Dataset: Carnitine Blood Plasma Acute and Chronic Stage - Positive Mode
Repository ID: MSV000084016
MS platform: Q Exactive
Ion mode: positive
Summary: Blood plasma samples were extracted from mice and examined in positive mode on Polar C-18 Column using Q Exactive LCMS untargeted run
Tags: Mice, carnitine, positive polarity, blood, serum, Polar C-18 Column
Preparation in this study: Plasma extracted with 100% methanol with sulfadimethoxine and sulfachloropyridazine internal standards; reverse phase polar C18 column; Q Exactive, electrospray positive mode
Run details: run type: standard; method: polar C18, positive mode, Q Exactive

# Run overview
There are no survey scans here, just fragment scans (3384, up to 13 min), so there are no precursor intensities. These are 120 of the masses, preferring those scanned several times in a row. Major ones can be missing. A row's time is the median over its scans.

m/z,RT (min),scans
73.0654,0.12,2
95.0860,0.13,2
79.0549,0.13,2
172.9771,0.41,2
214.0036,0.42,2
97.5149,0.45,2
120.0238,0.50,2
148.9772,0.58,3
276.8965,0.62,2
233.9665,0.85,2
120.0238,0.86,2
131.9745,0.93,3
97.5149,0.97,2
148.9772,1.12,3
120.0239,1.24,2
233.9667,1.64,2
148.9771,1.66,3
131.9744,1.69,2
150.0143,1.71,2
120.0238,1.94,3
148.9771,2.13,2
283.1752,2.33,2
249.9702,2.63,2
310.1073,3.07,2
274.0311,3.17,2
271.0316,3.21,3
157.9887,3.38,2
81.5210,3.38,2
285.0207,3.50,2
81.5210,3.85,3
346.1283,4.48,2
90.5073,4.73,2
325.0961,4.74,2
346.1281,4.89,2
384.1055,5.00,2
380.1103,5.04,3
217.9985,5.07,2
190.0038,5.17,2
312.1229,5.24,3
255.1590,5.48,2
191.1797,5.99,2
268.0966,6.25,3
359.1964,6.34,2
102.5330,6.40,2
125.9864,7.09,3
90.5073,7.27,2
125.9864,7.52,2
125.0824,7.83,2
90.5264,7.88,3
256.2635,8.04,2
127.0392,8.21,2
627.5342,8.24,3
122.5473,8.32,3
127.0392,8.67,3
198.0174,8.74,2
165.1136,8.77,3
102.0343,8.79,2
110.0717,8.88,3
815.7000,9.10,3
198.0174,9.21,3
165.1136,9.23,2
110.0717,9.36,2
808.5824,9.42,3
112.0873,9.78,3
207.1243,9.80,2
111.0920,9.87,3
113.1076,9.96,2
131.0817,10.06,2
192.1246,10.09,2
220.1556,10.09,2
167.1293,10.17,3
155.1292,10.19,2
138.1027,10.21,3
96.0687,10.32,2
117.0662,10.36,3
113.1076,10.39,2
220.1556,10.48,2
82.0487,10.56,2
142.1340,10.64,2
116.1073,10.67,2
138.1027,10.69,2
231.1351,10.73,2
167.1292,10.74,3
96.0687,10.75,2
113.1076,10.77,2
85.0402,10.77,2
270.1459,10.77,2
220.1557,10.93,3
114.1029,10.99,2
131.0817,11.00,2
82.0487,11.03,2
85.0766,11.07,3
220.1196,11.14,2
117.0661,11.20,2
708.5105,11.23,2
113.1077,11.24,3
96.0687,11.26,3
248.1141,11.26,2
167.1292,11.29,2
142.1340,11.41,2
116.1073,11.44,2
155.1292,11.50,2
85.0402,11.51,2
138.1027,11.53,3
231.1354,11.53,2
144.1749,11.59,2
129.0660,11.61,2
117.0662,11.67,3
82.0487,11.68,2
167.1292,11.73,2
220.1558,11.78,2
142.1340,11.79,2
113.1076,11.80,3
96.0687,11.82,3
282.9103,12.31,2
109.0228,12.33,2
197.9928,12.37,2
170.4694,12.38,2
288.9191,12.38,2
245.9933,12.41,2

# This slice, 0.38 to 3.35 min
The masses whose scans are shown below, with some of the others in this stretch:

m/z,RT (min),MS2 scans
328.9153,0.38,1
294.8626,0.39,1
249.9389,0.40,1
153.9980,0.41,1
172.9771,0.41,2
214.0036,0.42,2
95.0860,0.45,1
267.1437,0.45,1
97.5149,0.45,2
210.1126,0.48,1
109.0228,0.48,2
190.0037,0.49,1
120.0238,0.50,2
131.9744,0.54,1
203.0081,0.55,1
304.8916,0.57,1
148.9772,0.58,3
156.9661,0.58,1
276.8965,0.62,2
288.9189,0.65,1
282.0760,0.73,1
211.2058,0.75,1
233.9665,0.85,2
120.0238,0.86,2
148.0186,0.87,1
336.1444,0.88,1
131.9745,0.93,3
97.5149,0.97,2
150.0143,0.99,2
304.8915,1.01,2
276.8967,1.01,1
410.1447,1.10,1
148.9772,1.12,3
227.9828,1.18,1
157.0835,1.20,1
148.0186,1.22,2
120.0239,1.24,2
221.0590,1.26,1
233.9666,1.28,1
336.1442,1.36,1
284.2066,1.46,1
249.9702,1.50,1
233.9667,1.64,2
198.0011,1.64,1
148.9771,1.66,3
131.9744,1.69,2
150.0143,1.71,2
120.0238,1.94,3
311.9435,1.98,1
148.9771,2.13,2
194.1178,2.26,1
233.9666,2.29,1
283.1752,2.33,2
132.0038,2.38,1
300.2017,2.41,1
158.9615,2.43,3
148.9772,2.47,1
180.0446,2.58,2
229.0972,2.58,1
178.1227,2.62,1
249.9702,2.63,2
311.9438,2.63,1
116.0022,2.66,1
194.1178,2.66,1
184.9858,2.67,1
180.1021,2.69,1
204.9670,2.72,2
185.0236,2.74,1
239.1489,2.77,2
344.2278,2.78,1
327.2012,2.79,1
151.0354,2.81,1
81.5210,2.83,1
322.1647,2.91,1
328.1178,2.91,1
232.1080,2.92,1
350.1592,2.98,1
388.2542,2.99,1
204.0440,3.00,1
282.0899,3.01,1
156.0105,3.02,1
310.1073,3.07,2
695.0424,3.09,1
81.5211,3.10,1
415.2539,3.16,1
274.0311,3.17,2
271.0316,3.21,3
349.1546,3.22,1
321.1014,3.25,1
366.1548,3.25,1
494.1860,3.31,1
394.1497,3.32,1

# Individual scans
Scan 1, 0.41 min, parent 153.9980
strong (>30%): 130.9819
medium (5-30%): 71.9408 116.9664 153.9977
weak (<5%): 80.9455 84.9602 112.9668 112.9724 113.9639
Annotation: Reads as inorganic or metal-containing ion. Confidence 0.80.

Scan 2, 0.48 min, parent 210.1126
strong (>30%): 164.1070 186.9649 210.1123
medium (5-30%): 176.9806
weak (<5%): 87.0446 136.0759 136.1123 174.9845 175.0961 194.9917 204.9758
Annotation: Composition C11H16NO3+; not identified further. Confidence 0.98.
Peaks: 210.1123 C11H16NO3+ (precursor); 164.1070 C10H14NO+

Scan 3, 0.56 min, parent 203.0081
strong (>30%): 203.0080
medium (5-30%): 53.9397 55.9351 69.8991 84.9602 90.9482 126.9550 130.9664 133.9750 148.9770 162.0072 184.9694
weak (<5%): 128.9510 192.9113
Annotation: Reads as inorganic or metal-containing ion. Confidence 0.65.

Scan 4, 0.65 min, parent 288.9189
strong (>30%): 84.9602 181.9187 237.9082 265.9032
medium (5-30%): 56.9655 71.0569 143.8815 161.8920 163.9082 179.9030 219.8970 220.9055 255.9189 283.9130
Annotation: Reads as inorganic or metal-containing ion. Confidence 0.80.

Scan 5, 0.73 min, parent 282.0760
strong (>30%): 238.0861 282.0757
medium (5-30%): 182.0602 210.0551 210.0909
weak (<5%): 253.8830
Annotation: Likely formula C16H11NO4 ([M+H]+, ion C16H12NO4+). Confidence 0.80.
Peaks: 282.0757 C16H12NO4+ (precursor); 238.0861 C15H12NO2+; 210.0551 C13H8NO2+; 182.0602 C12H8NO+

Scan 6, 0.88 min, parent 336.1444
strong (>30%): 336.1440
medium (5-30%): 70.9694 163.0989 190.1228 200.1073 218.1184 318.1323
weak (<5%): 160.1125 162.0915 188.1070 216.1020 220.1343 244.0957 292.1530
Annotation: Likely formula C17H21NO6 ([M+H]+, ion C17H22NO6+). Confidence 0.90.
Peaks: 336.1440 C17H22NO6+ (precursor); 244.0957 C11H16O6+•; 220.1343 C13H18NO2+; 218.1184 C13H16NO2+; 216.1020 C13H14NO2+; 200.1073 C13H14NO+; 190.1228 C12H16NO+; 188.1070 C12H14NO+; 163.0989 C10H13NO+•; 162.0915 C10H12NO+; 160.1125 C11H14N+

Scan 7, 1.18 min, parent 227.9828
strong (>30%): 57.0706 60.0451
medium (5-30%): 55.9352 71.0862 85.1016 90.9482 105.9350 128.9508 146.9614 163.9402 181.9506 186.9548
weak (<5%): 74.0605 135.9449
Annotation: Low-mass fragments fit 60.0451 C2H6NO+. No confident formula. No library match.

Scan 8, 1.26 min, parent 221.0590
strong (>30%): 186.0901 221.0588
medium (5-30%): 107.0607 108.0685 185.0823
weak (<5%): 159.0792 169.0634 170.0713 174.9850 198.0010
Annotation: Likely formula C10H9ClN4 ([M+H]+, ion C10H10ClN4+). Confidence 0.97.
Peaks: 221.0588 C10H10ClN4+ (precursor); 186.0901 C10H10N4+•; 185.0823 C10H9N4+; 108.0685 C6H8N2+•; 107.0607 C6H7N2+
Possible structures for C10H9ClN4 [M+H]+ (probability): 4-N-(6-chloropyridazin-3-yl)benzene-1,4-diamine, Nc1ccc(Nc2ccc(Cl)nn2)cc1 0.15; 4-N-(5-chloropyrimidin-2-yl)benzene-1,4-diamine, Nc1ccc(Nc2ncc(Cl)cn2)cc1 0.04; Nc1ccc(Nc2nccc(Cl)n2)cc1 (in silico) 0.03; none of these 0.78

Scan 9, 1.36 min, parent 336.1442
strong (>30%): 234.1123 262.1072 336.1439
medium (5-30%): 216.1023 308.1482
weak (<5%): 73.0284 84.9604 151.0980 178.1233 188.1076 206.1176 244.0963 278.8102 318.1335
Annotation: Likely formula C17H21NO6 ([M+H]+, ion C17H22NO6+). Confidence 0.83.
Peaks: 336.1439 C17H22NO6+ (precursor); 262.1072 C14H16NO4+; 234.1123 C13H16NO3+; 216.1023 C13H14NO2+; 188.1076 C12H14NO+

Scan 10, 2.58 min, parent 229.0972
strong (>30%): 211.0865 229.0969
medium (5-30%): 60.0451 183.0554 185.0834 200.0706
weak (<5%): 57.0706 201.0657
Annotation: Likely formula C13H12N2O2 ([M+H]+, ion C13H13N2O2+). Confidence 0.96.
Peaks: 229.0969 C13H13N2O2+ (precursor); 211.0865 C13H11N2O+; 200.0706 C12H10NO2+; 185.0834 C12H11NO+•; 183.0554 C11H7N2O+; 60.0451 C2H6NO+
Possible structures for C13H12N2O2 [M+H]+ (probability): O=c1c(C=NO)cc2cccc3c2n1CCC3 0.50; O=c1cc(C=NO)c2cccc3c2n1CCC3 0.04; none of these 0.46

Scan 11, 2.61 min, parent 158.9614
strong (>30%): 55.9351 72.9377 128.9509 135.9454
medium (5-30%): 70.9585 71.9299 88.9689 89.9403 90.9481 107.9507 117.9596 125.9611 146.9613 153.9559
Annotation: Reads as salt cluster ion. Confidence 0.80.

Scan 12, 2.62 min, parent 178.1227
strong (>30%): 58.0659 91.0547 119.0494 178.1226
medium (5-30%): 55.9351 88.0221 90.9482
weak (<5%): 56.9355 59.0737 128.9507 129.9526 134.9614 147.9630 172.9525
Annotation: Likely formula C11H15NO ([M+H]+, ion C11H16NO+). This scan alone may not settle the call. Confidence 0.84.
Peaks: 178.1226 C11H16NO+ (precursor); 119.0494 C8H7O+; 91.0547 C7H7+; 58.0659 C3H8N+

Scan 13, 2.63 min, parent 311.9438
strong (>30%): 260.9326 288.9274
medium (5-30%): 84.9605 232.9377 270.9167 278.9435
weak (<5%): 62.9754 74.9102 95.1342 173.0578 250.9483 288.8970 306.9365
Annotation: Reads as inorganic or metal-containing ion. Confidence 0.80.

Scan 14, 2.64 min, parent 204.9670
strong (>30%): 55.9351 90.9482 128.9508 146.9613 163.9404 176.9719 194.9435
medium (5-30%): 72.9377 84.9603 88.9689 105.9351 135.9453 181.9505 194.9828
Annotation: Reads as inorganic or metal-containing ion. Confidence 0.80.

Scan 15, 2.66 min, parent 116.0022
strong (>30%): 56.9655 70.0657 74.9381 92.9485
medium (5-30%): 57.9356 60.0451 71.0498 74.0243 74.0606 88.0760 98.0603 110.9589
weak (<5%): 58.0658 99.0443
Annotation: No confident formula. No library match.

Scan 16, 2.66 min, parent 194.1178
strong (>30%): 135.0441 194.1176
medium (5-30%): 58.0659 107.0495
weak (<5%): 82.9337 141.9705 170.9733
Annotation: [M]+ of C11H16NO2; a weak lead is (4-carboxyphenyl)methyl-trimethylazanium, C[N+](C)(C)Cc1ccc(C(=O)O)cc1 or something close to it. Confidence 0.52.
Peaks: 194.1176 C11H16NO2+ (precursor); 135.0441 C8H7O2+; 107.0495 C7H7O+; 58.0659 C3H8N+
Possible structures for C11H16NO2 [M]+ (probability): (4-carboxyphenyl)methyl-trimethylazanium, C[N+](C)(C)Cc1ccc(C(=O)O)cc1 0.48; (3-carboxyphenyl)methyl-trimethylazanium, C[N+](C)(C)Cc1cccc(C(=O)O)c1 0.06; none of these 0.46

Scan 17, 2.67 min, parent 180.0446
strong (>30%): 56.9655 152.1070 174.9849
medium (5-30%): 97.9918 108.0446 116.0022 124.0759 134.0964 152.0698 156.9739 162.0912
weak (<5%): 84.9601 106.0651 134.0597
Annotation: No confident formula. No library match.

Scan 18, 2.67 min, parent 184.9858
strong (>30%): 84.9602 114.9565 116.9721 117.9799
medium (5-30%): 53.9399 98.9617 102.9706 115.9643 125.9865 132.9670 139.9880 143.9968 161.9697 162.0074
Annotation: Reads as inorganic or metal-containing ion. Confidence 0.80.

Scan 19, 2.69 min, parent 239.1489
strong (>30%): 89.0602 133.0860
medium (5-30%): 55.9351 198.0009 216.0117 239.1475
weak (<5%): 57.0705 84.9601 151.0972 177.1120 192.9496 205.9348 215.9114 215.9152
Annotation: [M+H]+ of C10H22O6, probably pentaethylene glycol, OCCOCCOCCOCCOCCO. Confidence 0.80. Likely class: Organooxygen compounds.
Peaks: 239.1475 C10H23O6+ (precursor); 133.0860 C6H13O3+ from *CCOCCOCCO; 89.0602 C4H9O2+ from *CCOCCO
Possible structures for C10H22O6 [M+H]+ (probability): pentaethylene glycol, OCCOCCOCCOCCOCCO 0.80; none of these 0.20

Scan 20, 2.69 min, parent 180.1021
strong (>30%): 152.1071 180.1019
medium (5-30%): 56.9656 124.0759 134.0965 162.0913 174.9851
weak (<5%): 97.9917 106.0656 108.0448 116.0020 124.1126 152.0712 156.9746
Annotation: Composition C10H14NO2+; not identified further. Confidence 0.91.
Peaks: 180.1019 C10H14NO2+ (precursor); 162.0913 C10H12NO+; 152.1071 C9H14NO+; 152.0712 C8H10NO2+; 134.0965 C9H12N+; 124.1126 C8H14N+; 124.0759 C7H10NO+; 108.0448 C6H6NO+; 106.0656 C7H8N+

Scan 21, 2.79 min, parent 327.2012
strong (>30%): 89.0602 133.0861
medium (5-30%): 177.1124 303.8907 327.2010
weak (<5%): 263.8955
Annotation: C14H30O8, seen as [M+H]+; assigned to heptaethylene glycol, OCCOCCOCCOCCOCCOCCOCCO. Confidence 0.97. Likely class: Organooxygen compounds.
Peaks: 327.2010 C14H31O8+ (precursor); 177.1124 C8H17O4+ from *CCOCCOCCOCCO; 133.0861 C6H13O3+ from *CCOCCOCCO; 89.0602 C4H9O2+ from *CCOCCO
Possible structures for C14H30O8 [M+H]+ (probability): heptaethylene glycol, OCCOCCOCCOCCOCCOCCOCCO 0.97; none of these 0.03

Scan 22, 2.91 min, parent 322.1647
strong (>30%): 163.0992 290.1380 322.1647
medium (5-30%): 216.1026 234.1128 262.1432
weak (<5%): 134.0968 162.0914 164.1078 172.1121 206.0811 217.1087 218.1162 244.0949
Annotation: Composition C17H24NO5+; not identified further. Confidence 0.94.
Peaks: 322.1647 C17H24NO5+ (precursor); 234.1128 C13H16NO3+; 216.1026 C13H14NO2+; 206.0811 C11H12NO3+; 163.0992 C10H13NO+•

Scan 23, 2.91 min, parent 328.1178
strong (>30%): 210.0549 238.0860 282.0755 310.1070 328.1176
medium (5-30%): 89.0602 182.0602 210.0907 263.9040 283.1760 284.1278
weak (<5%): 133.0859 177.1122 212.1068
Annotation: Likely formula C18H17NO5 ([M+H]+, ion C18H18NO5+).

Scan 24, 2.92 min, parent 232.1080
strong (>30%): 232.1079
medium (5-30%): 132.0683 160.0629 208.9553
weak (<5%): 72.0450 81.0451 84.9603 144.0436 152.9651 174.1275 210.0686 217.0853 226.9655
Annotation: Low-mass fragments fit 81.0451 C4H5N2+, 72.0450 C3H6NO+. No confident formula. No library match.

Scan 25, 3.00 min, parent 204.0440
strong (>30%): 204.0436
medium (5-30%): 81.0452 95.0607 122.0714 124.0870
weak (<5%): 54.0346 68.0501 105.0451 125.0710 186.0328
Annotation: Likely formula C6H9N3O3S ([M+H]+, ion C6H10N3O3S+). Confidence 0.88.
Peaks: 204.0436 C6H10N3O3S+ (precursor); 186.0328 C6H8N3O2S+; 125.0710 C6H9N2O+; 124.0870 C6H10N3+; 122.0714 C6H8N3+; 105.0451 C6H5N2+; 95.0607 C5H7N2+; 81.0452 C4H5N2+; 68.0501 C4H6N+; 54.0346 C3H4N+

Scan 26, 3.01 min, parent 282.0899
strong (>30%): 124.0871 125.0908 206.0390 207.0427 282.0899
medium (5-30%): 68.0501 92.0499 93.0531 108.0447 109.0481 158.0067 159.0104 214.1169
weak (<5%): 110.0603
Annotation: Low-mass fragments fit 124.0871 C6H10N3+, 110.0603 C6H8NO+, 108.0447 C6H6NO+, 92.0499 C6H6N+, 68.0501 C4H6N+. No confident formula. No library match.

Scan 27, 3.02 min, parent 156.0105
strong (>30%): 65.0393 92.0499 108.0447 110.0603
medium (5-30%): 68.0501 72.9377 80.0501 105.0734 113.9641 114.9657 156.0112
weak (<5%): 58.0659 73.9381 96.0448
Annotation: C6H7NO3S, seen as [M+H-H2O]+; assigned to Sulfanilic acid, Nc1ccc(S(=O)(=O)O)cc1. Confidence 0.98. Likely class: Benzene and substituted derivatives.
Peaks: 156.0112 C6H6NO2S+ (precursor); 113.9641 C3NO2S+; 108.0447 C6H6NO+; 96.0448 C5H6NO+; 92.0499 C6H6N+ from *c1ccc(N)cc1; 80.0501 C5H6N+; 68.0501 C4H6N+; 65.0393 C5H5+
Possible structures for C6H7NO3S [M+H-H2O]+ (probability): Sulfanilic acid, Nc1ccc(S(=O)(=O)O)cc1 0.98; none of these 0.02

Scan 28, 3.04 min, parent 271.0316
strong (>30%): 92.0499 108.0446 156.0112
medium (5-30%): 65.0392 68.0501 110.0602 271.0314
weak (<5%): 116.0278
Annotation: sulfamethizole, C9H10N4O2S2, [M+H]+, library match (level 2). SMILES Cc1nnc(NS(=O)(=O)c2ccc(N)cc2)s1 Regioisomers cannot be ruled out by MS2. Belongs to Benzenoids > Benzene and substituted derivatives.
Peaks: 271.0314 C9H11N4O2S2+ (precursor); 156.0112 C6H6NO2S+ from *S(=O)(=O)c1ccc(N)cc1; 116.0278 C3H6N3S+; 110.0602 C6H8NO+; 108.0446 C6H6NO+; 92.0499 C6H6N+ from *c1ccc(N)cc1; 68.0501 C4H6N+; 65.0392 C5H5+

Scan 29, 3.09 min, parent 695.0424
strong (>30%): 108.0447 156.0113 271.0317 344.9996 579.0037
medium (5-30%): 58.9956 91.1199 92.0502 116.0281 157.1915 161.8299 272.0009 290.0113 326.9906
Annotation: Low-mass fragments fit 108.0447 C6H6NO+, 92.0502 C6H6N+. No confident formula. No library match.

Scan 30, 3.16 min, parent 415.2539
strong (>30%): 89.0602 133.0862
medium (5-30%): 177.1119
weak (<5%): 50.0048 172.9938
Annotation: C18H38O10, seen as [M+H]+; assigned to Nonaethylene glycol, OCCOCCOCCOCCOCCOCCOCCOCCOCCO. Confidence 0.92. Likely class: Organooxygen compounds.
Peaks: 177.1119 C8H17O4+ from *CCOCCOCCOCCO; 133.0862 C6H13O3+ from *CCOCCOCCO; 89.0602 C4H9O2+ from *CCOCCO
Possible structures for C18H38O10 [M+H]+ (probability): Nonaethylene glycol, OCCOCCOCCOCCOCCOCCOCCOCCOCCO 0.92; none of these 0.08

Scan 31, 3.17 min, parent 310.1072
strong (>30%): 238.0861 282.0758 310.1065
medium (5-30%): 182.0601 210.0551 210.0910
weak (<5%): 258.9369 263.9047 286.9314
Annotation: Tentative composition C18H16NO4+. Confidence 0.58.
Peaks: 310.1065 C18H16NO4+ (precursor); 282.0758 C16H12NO4+; 238.0861 C15H12NO2+; 210.0551 C13H8NO2+; 182.0601 C12H8NO+

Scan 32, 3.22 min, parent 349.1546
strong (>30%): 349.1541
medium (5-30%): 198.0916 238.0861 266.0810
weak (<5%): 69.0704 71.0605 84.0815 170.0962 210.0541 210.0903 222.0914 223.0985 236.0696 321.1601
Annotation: Tentative composition C21H21N2O3+. Confidence 0.73.
Peaks: 349.1541 C21H21N2O3+ (precursor); 321.1601 C20H21N2O2+; 266.0810 C16H12NO3+; 238.0861 C15H12NO2+; 222.0914 C15H12NO+; 198.0916 C13H12NO+; 84.0815 C5H10N+; 71.0605 C3H7N2+

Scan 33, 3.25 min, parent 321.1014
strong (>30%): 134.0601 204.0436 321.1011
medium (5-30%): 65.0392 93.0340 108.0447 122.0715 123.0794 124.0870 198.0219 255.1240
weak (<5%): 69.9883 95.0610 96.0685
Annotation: Putatively N4-Acetylsulfamethazine (C14H16N4O3S, [M+H]+): c1(C)cc(C)nc(NS(=O)(=O)c2ccc(NC(C)=O)cc2)n1 A positional isomer or stereoisomer could give the same spectrum. Belongs to Benzene and substituted derivatives.
Peaks: 321.1011 C14H17N4O3S+ (precursor); 255.1240 C14H15N4O+; 198.0219 C8H8NO3S+ from *S(=O)(=O)c1ccc(NC(C)=O)cc1; 134.0601 C8H8NO+ from *c1ccc(NC(C)=O)cc1; 124.0870 C6H10N3+ from *Nc1nc(C)cc(C)n1; 123.0794 C6H9N3+•; 122.0715 C6H8N3+ from *Nc1nc(C)cc(C)n1; 108.0447 C6H6NO+; 95.0610 C5H7N2+; 93.0340 C6H5O+; 65.0392 C5H5+

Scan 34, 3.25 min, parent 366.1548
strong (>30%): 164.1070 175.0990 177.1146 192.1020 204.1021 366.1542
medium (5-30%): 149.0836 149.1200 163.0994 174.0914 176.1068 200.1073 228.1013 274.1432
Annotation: Tentative composition C18H24NO7+. Confidence 0.63.
Peaks: 366.1542 C18H24NO7+ (precursor); 204.1021 C12H14NO2+; 200.1073 C13H14NO+; 192.1020 C11H14NO2+; 177.1146 C11H15NO+•; 176.1068 C11H14NO+; 175.0990 C11H13NO+•; 174.0914 C11H12NO+; 164.1070 C10H14NO+; 163.0994 C10H13NO+•; 149.1200 C10H15N+•; 149.0836 C9H11NO+•

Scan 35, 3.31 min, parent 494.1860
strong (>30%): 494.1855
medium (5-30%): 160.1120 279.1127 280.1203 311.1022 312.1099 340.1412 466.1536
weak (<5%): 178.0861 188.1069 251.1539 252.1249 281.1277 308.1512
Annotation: Tentative composition C25H28N5O4S+. Confidence 0.56.
Peaks: 494.1855 C25H28N5O4S+ (precursor); 340.1412 C17H18N5O3+; 312.1099 C15H14N5O3+; 311.1022 C15H13N5O3+•; 308.1512 C17H18N5O+; 280.1203 C15H14N5O+; 252.1249 C14H14N5+; 188.1069 C12H14NO+; 178.0861 C10H12NO2+; 160.1120 C11H14N+
Possible structures for C25H27N5O4S [M+H]+ (probability): CCN(CC)c1ccc2cc(Nc3ccc(S(=O)(=O)Nc4nc(C)cc(C)n4)cc3)c(=O)oc2c1 (in silico) 0.11; none of these 0.89

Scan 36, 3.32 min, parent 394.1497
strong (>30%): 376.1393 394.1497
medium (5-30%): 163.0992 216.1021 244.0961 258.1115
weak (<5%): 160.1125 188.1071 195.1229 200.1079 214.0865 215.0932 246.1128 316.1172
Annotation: Tentative composition C19H24NO8+. Confidence 0.77.
Peaks: 394.1497 C19H24NO8+ (precursor); 376.1393 C19H22NO7+; 258.1115 C12H18O6+•; 246.1128 C14H16NO3+; 216.1021 C13H14NO2+; 214.0865 C13H12NO2+; 200.1079 C13H14NO+; 188.1071 C12H14NO+; 163.0992 C10H13NO+•; 160.1125 C11H14N+

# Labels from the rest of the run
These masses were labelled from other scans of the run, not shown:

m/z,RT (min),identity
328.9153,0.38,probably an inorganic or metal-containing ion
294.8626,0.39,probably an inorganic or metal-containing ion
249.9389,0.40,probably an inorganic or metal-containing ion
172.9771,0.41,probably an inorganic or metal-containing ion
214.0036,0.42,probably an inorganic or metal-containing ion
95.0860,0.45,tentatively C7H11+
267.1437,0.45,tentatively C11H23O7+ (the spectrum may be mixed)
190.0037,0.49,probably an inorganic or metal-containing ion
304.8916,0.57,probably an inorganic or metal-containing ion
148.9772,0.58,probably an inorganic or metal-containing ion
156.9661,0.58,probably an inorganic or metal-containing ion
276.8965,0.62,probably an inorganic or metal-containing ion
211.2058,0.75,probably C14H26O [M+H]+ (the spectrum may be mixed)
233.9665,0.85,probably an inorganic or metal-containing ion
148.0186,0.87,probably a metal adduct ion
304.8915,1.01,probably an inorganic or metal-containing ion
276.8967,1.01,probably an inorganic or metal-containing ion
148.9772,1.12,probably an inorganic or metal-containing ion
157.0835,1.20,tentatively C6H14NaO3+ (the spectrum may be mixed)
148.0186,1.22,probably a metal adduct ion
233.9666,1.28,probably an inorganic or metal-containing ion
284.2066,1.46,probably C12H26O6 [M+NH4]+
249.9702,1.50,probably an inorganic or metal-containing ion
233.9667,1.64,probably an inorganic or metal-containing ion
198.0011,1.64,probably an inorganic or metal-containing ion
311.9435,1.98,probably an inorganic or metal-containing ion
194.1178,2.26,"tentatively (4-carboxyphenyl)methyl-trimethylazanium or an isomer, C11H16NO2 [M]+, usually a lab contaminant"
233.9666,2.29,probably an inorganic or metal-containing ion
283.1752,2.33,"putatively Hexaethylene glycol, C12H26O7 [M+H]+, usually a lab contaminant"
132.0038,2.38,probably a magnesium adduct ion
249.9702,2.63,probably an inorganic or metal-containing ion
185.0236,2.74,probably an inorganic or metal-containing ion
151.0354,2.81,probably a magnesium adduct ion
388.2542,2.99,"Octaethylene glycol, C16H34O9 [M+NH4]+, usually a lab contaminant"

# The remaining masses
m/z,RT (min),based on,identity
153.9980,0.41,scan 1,probably an inorganic or metal-containing ion
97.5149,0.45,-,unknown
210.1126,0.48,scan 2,C11H16NO3+
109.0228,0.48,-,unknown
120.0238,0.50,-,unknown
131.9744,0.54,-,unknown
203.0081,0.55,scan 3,probably an inorganic or metal-containing ion
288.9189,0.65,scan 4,probably an inorganic or metal-containing ion
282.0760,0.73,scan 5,probably C16H11NO4 [M+H]+
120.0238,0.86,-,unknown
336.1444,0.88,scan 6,probably C17H21NO6 [M+H]+
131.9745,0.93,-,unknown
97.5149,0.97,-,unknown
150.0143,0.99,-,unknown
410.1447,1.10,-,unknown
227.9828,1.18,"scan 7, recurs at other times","unknown (perhaps background, or a peak's tail)"
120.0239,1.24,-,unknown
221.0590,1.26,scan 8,probably C10H9ClN4 [M+H]+
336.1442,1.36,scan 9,probably C17H21NO6 [M+H]+
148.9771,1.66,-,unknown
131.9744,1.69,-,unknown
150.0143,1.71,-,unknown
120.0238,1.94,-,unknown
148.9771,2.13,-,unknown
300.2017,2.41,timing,"probably [M+NH4]+ of the molecule that gives 283.1752 (putatively Hexaethylene glycol), usually a lab contaminant"
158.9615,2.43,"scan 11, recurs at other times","probably a salt cluster ion (perhaps background, or a peak's tail)"
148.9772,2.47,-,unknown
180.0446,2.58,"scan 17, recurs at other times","unknown (perhaps background, or a peak's tail)"
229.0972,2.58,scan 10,probably C13H12N2O2 [M+H]+
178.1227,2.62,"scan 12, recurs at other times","probably C11H15NO [M+H]+ (perhaps background, or a peak's tail)"
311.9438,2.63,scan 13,probably an inorganic or metal-containing ion
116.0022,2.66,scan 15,unknown
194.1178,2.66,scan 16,"tentatively (4-carboxyphenyl)methyl-trimethylazanium or an isomer, C11H16NO2 [M]+, usually a lab contaminant"
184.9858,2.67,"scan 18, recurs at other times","probably an inorganic or metal-containing ion (perhaps background, or a peak's tail)"
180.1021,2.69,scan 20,C10H14NO2+
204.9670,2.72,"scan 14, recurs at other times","probably an inorganic or metal-containing ion (perhaps background, or a peak's tail)"
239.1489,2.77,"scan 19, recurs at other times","likely pentaethylene glycol, C10H22O6 [M+H]+, usually a lab contaminant (perhaps background, or a peak's tail)"
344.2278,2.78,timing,"probably [M+NH4]+ of the molecule that gives 327.2012 (heptaethylene glycol), usually a lab contaminant"
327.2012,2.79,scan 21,"heptaethylene glycol, C14H30O8 [M+H]+, usually a lab contaminant"
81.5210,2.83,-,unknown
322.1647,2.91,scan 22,C17H24NO5+
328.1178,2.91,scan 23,probably C18H17NO5 [M+H]+
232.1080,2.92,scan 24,unknown
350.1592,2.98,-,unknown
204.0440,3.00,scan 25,probably C6H9N3O3S [M+H]+
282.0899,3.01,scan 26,unknown
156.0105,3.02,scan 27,"Sulfanilic acid, C6H7NO3S [M+H-H2O]+, usually a lab contaminant"
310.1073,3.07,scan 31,tentatively C18H16NO4+
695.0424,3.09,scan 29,unknown
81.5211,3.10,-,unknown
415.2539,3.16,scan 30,"Nonaethylene glycol, C18H38O10 [M+H]+, usually a lab contaminant"
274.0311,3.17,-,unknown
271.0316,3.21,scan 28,"putatively sulfamethizole, C9H10N4O2S2 [M+H]+, often an added standard"
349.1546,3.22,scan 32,tentatively C21H21N2O3+
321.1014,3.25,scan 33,"putatively N4-Acetylsulfamethazine, C14H16N4O3S [M+H]+"
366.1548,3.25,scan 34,tentatively C18H24NO7+
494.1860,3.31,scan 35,tentatively C25H28N5O4S+
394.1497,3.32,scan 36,tentatively C19H24NO8+

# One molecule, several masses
- At 2.33 min, 2 masses probably come from one molecule, putatively Hexaethylene glycol (C12H26O7), usually a lab contaminant: 283.1752 [M+H]+ and 300.2017 [M+NH4]+.
- At 2.79 min, 2 masses probably come from one molecule, heptaethylene glycol (C14H30O8), usually a lab contaminant: 327.2012 [M+H]+ and 344.2278 [M+NH4]+.